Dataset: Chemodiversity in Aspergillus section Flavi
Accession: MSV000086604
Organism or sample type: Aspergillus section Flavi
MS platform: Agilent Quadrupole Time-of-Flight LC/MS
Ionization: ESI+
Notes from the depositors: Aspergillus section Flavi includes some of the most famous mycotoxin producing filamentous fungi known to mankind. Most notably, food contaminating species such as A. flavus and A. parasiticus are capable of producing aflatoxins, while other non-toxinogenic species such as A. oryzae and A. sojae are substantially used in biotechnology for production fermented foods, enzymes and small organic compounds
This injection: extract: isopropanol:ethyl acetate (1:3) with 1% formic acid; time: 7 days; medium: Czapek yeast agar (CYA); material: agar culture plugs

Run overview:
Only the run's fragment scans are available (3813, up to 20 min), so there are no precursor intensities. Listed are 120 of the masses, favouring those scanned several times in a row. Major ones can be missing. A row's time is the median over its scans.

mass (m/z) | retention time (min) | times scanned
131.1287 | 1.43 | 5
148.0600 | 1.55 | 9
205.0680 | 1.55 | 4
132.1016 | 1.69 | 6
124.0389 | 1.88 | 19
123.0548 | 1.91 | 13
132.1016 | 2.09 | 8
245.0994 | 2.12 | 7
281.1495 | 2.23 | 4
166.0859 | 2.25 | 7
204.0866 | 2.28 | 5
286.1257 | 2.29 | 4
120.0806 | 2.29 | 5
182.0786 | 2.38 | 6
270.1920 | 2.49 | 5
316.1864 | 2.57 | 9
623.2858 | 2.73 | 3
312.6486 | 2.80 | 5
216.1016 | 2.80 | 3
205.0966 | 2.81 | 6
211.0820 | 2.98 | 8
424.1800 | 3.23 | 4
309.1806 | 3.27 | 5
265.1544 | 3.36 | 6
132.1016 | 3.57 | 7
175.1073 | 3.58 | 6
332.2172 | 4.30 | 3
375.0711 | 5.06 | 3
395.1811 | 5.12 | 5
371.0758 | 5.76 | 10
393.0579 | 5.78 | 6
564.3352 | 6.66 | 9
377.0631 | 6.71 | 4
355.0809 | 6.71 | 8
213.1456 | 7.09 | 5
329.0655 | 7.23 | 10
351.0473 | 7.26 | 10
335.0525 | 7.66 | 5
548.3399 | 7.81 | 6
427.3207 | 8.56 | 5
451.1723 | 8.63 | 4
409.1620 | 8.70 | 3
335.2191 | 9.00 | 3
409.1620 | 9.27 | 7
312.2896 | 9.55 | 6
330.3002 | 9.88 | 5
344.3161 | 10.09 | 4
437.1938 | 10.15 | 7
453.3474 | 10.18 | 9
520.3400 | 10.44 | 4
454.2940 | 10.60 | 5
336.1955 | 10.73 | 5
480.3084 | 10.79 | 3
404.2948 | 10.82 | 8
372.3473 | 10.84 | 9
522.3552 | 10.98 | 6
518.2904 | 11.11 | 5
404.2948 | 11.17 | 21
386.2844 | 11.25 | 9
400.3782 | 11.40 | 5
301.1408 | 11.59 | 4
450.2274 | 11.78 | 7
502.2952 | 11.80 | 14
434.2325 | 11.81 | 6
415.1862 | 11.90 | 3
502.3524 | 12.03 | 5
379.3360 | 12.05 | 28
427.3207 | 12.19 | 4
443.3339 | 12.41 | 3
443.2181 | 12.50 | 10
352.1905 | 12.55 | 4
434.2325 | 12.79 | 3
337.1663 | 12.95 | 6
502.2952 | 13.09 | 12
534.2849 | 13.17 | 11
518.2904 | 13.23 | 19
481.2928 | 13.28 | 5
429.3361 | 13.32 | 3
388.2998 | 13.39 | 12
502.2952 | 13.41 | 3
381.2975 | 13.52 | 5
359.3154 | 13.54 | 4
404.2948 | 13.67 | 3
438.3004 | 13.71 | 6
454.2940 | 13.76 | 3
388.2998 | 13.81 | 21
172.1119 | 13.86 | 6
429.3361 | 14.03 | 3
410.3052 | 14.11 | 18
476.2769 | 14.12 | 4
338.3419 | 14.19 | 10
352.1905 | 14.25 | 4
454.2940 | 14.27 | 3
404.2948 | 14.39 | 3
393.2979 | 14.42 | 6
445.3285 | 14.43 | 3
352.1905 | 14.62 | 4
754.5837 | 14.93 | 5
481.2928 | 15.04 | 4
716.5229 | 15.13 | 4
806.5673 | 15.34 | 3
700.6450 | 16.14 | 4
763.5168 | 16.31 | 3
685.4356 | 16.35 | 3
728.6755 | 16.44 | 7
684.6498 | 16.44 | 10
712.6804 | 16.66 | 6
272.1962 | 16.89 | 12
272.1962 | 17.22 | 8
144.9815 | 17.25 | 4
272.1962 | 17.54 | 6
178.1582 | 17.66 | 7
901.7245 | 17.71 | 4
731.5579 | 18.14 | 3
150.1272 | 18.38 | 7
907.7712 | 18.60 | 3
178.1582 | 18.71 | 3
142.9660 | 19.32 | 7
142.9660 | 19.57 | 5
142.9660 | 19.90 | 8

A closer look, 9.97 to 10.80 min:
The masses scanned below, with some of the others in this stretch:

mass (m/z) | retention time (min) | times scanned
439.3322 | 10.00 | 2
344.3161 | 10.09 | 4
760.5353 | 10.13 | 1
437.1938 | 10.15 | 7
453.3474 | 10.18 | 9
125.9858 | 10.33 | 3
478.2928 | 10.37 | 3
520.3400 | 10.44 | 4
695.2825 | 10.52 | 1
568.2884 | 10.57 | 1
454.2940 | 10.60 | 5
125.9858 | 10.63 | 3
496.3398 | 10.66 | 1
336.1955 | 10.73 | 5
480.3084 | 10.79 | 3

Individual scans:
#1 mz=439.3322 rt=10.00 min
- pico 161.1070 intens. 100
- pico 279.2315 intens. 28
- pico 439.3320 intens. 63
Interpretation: Ion C28H43N2O2+, likely [M+H]+ of C28H42N2O2; structure open. Estimated probability 0.76.
Peak formulas, by exact mass:
  161.1070 C10H13N2+
  279.2315 C18H31O2+
  439.3320 C28H43N2O2+ (precursor)

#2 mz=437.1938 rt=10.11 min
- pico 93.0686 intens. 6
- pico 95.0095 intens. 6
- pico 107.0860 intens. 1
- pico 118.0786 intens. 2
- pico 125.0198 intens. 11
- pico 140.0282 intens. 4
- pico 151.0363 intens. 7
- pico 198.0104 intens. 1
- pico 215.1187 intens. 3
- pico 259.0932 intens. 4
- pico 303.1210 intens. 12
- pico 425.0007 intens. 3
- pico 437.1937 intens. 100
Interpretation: Best ion formula, uncertain: C24H30NaO6+. This scan alone may not settle the call. Estimated probability 0.69.
Peak formulas, by exact mass:
  93.0686 C7H9+
  95.0095 C3H4NaO2+
  107.0860 C8H11+
  125.0198 C4H6NaO3+
  151.0363 C6H8NaO3+
  259.0932 C13H16NaO4+
  437.1937 C24H30NaO6+ (precursor)
Structure candidates for C24H30O6 [M+Na]+, most likely first:
  Eplerenone, COC(=O)C1CC2=CC(=O)CCC2(C)C23OC2CC2(C)C(CCC24CCC(=O)O4)C13: 0.14
  other: 0.86

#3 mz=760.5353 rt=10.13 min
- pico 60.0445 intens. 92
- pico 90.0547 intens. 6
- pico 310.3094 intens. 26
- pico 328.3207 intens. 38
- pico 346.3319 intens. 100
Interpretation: Small ions: 90.0547 C3H8NO2+, 60.0445 C2H6NO+.

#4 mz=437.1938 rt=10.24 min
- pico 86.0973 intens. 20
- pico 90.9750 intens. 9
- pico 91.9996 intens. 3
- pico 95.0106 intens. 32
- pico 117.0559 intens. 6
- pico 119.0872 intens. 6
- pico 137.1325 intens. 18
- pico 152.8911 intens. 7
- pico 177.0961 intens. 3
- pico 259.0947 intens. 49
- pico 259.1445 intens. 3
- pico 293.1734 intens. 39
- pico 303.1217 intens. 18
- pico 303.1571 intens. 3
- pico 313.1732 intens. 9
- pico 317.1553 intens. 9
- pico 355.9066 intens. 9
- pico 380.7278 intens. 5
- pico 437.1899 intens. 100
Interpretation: Small ions: 137.1325 C10H17+, 86.0973 C5H12N+.

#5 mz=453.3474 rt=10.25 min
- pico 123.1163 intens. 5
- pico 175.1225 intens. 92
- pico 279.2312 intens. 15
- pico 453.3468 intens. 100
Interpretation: Best ion formula, uncertain: C29H45N2O2+. Estimated probability 0.82.
Peak formulas, by exact mass:
  123.1163 C9H15+
  175.1225 C11H15N2+
  279.2312 C18H31O2+
  453.3468 C29H45N2O2+ (precursor)

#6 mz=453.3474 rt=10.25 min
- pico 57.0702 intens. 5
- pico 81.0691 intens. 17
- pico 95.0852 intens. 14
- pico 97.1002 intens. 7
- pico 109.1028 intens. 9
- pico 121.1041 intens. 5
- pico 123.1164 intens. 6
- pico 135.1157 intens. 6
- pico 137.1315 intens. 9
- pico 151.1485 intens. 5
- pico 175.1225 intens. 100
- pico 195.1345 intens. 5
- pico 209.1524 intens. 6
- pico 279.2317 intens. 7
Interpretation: Best ion formula, uncertain: C29H45N2O2+. Estimated probability 0.82.
Peak formulas, by exact mass:
  57.0702 C4H9+
  81.0691 C6H9+
  95.0852 C7H11+
  97.1002 C7H13+
  123.1164 C9H15+
  135.1157 C10H15+
  137.1315 C10H17+
  151.1485 C11H19+
  175.1225 C11H15N2+
  209.1524 C13H21O2+
  279.2317 C18H31O2+

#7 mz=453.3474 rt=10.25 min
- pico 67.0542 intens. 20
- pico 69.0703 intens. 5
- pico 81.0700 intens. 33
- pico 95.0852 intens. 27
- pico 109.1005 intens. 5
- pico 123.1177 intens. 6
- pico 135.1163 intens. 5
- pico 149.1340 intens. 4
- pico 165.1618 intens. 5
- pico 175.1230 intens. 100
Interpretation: Best ion formula, uncertain: C29H45N2O2+. This scan alone may not settle the call. Estimated probability 0.80.
Peak formulas, by exact mass:
  67.0542 C5H7+
  69.0703 C5H9+
  81.0700 C6H9+
  95.0852 C7H11+
  109.1005 C8H13+
  123.1177 C9H15+
  135.1163 C10H15+
  175.1230 C11H15N2+

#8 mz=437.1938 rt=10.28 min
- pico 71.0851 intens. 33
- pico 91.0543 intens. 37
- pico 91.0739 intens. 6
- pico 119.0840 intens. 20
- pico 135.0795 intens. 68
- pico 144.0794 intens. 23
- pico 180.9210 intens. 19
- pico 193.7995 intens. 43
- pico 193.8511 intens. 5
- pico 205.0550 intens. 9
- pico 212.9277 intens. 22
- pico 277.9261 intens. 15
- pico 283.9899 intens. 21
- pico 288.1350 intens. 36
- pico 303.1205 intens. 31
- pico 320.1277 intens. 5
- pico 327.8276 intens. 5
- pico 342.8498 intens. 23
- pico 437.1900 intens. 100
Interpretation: [M+Na]+ of C24H30O6; a weak lead is Dimethyldibenzylidene sorbitol, Cc1ccc(C2OC3COC(c4ccc(C)c(C)c4)OC3C(C(O)CO)O2)cc1C or something close to it. Estimated probability 0.51.
Peak formulas, by exact mass:
  71.0851 C5H11+
  91.0543 C7H7+
  91.0739 C4H11O2+
  135.0795 C9H11O+
  437.1900 C24H30NaO6+ (precursor)
Structure candidates for C24H30O6 [M+Na]+, most likely first:
  Dimethyldibenzylidene sorbitol, Cc1ccc(C2OC3COC(c4ccc(C)c(C)c4)OC3C(C(O)CO)O2)cc1C: 0.38
  CCc1ccc(C2OC3COC(c4ccc(CC)cc4)OC3C(C(O)CO)O2)cc1: 0.03
  other: 0.59

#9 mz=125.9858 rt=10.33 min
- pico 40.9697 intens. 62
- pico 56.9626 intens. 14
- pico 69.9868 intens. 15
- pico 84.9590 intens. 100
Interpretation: Likely inorganic or metal-containing ion. Estimated probability 0.80.

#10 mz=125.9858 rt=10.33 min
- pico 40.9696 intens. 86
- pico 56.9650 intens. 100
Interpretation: Likely inorganic or metal-containing ion. This scan alone may not settle the call. Estimated probability 0.58.

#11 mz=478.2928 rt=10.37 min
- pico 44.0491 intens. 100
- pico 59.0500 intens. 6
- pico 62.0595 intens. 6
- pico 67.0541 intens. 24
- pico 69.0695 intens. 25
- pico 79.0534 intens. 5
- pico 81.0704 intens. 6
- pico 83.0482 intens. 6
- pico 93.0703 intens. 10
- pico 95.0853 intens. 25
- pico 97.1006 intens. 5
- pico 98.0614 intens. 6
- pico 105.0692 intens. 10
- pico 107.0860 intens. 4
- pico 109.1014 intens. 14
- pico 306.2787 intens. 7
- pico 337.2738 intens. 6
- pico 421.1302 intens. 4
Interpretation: Ion C23H45NO7P+, likely [M+H]+ of C23H44NO7P; structure open. Estimated probability 0.95. Likely class: Glycerophospholipids.
Peak formulas, by exact mass:
  44.0491 C2H6N+
  59.0500 C3H7O+
  62.0595 C2H8NO+
  67.0541 C5H7+
  69.0695 C5H9+
  79.0534 C6H7+
  81.0704 C6H9+
  83.0482 C5H7O+
  93.0703 C7H9+
  95.0853 C7H11+
  97.1006 C7H13+
  105.0692 C8H9+
  107.0860 C8H11+
  109.1014 C8H13+
  306.2787 C20H36NO+
  337.2738 C21H37O3+

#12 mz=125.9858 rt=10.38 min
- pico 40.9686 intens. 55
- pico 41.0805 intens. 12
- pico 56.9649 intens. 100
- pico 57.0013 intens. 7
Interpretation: Likely inorganic or metal-containing ion. This scan alone may not settle the call. Estimated probability 0.54.

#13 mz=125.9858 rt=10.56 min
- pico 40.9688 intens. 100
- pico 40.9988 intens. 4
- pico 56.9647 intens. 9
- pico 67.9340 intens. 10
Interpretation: Likely inorganic or metal-containing ion. This scan alone may not settle the call. Estimated probability 0.56.

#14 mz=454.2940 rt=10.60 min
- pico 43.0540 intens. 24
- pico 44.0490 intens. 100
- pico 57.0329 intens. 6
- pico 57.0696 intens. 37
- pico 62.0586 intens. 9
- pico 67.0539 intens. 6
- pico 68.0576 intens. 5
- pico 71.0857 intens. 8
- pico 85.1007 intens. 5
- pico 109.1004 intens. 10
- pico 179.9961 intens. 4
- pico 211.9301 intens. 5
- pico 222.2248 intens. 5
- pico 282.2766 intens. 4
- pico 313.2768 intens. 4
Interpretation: A weak lead: LPE 16:0, C21H44NO7P, [M+H]+. Estimated probability 0.60.
Peak formulas, by exact mass:
  43.0540 C3H7+
  44.0490 C2H6N+
  57.0329 C3H5O+
  57.0696 C4H9+
  62.0586 C2H8NO+
  67.0539 C5H7+
  71.0857 C5H11+
  85.1007 C6H13+
  109.1004 C8H13+
  282.2766 C18H36NO+

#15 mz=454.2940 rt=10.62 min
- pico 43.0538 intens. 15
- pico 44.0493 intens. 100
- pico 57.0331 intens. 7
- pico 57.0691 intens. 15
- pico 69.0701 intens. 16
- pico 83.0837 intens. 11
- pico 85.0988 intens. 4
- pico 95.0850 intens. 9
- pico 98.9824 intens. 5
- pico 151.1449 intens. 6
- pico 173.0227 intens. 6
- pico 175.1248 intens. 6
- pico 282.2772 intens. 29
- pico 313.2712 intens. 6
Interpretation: A weak lead: LPE 16:0, C21H44NO7P, [M+H]+. Estimated probability 0.59.
Peak formulas, by exact mass:
  43.0538 C3H7+
  44.0493 C2H6N+
  57.0331 C3H5O+
  57.0691 C4H9+
  69.0701 C5H9+
  95.0850 C7H11+
  282.2772 C18H36NO+
  313.2712 C19H37O3+

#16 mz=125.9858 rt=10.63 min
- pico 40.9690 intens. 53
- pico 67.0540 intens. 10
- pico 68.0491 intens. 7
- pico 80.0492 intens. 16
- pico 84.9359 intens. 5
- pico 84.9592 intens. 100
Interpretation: Likely inorganic or metal-containing ion. Estimated probability 0.80.

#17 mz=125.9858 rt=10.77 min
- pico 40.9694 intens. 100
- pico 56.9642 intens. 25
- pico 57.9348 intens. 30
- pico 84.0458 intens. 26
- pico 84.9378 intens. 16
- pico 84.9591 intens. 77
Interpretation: Likely inorganic or metal-containing ion. Estimated probability 0.80.

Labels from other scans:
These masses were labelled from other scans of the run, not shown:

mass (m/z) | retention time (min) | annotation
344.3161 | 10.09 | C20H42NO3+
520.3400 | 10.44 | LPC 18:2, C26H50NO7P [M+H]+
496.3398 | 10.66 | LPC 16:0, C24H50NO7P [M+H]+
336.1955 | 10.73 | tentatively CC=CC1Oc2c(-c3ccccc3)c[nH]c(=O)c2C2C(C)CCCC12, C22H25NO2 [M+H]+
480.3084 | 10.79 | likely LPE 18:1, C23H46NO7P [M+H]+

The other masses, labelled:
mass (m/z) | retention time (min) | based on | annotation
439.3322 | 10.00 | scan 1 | probably C28H42N2O2 [M+H]+
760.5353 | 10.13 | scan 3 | unknown
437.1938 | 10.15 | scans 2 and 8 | tentatively Dimethyldibenzylidene sorbitol or an isomer, C24H30O6 [M+Na]+
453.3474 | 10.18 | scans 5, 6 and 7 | tentatively C29H45N2O2+
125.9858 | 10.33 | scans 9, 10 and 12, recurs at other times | probably an inorganic or metal-containing ion (perhaps background, or a peak's tail)
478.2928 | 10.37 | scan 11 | probably C23H44NO7P [M+H]+
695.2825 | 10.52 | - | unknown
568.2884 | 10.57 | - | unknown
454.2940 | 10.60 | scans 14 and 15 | tentatively LPE 16:0, C21H44NO7P [M+H]+
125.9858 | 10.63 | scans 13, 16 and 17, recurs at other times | probably an inorganic or metal-containing ion (perhaps background, or a peak's tail)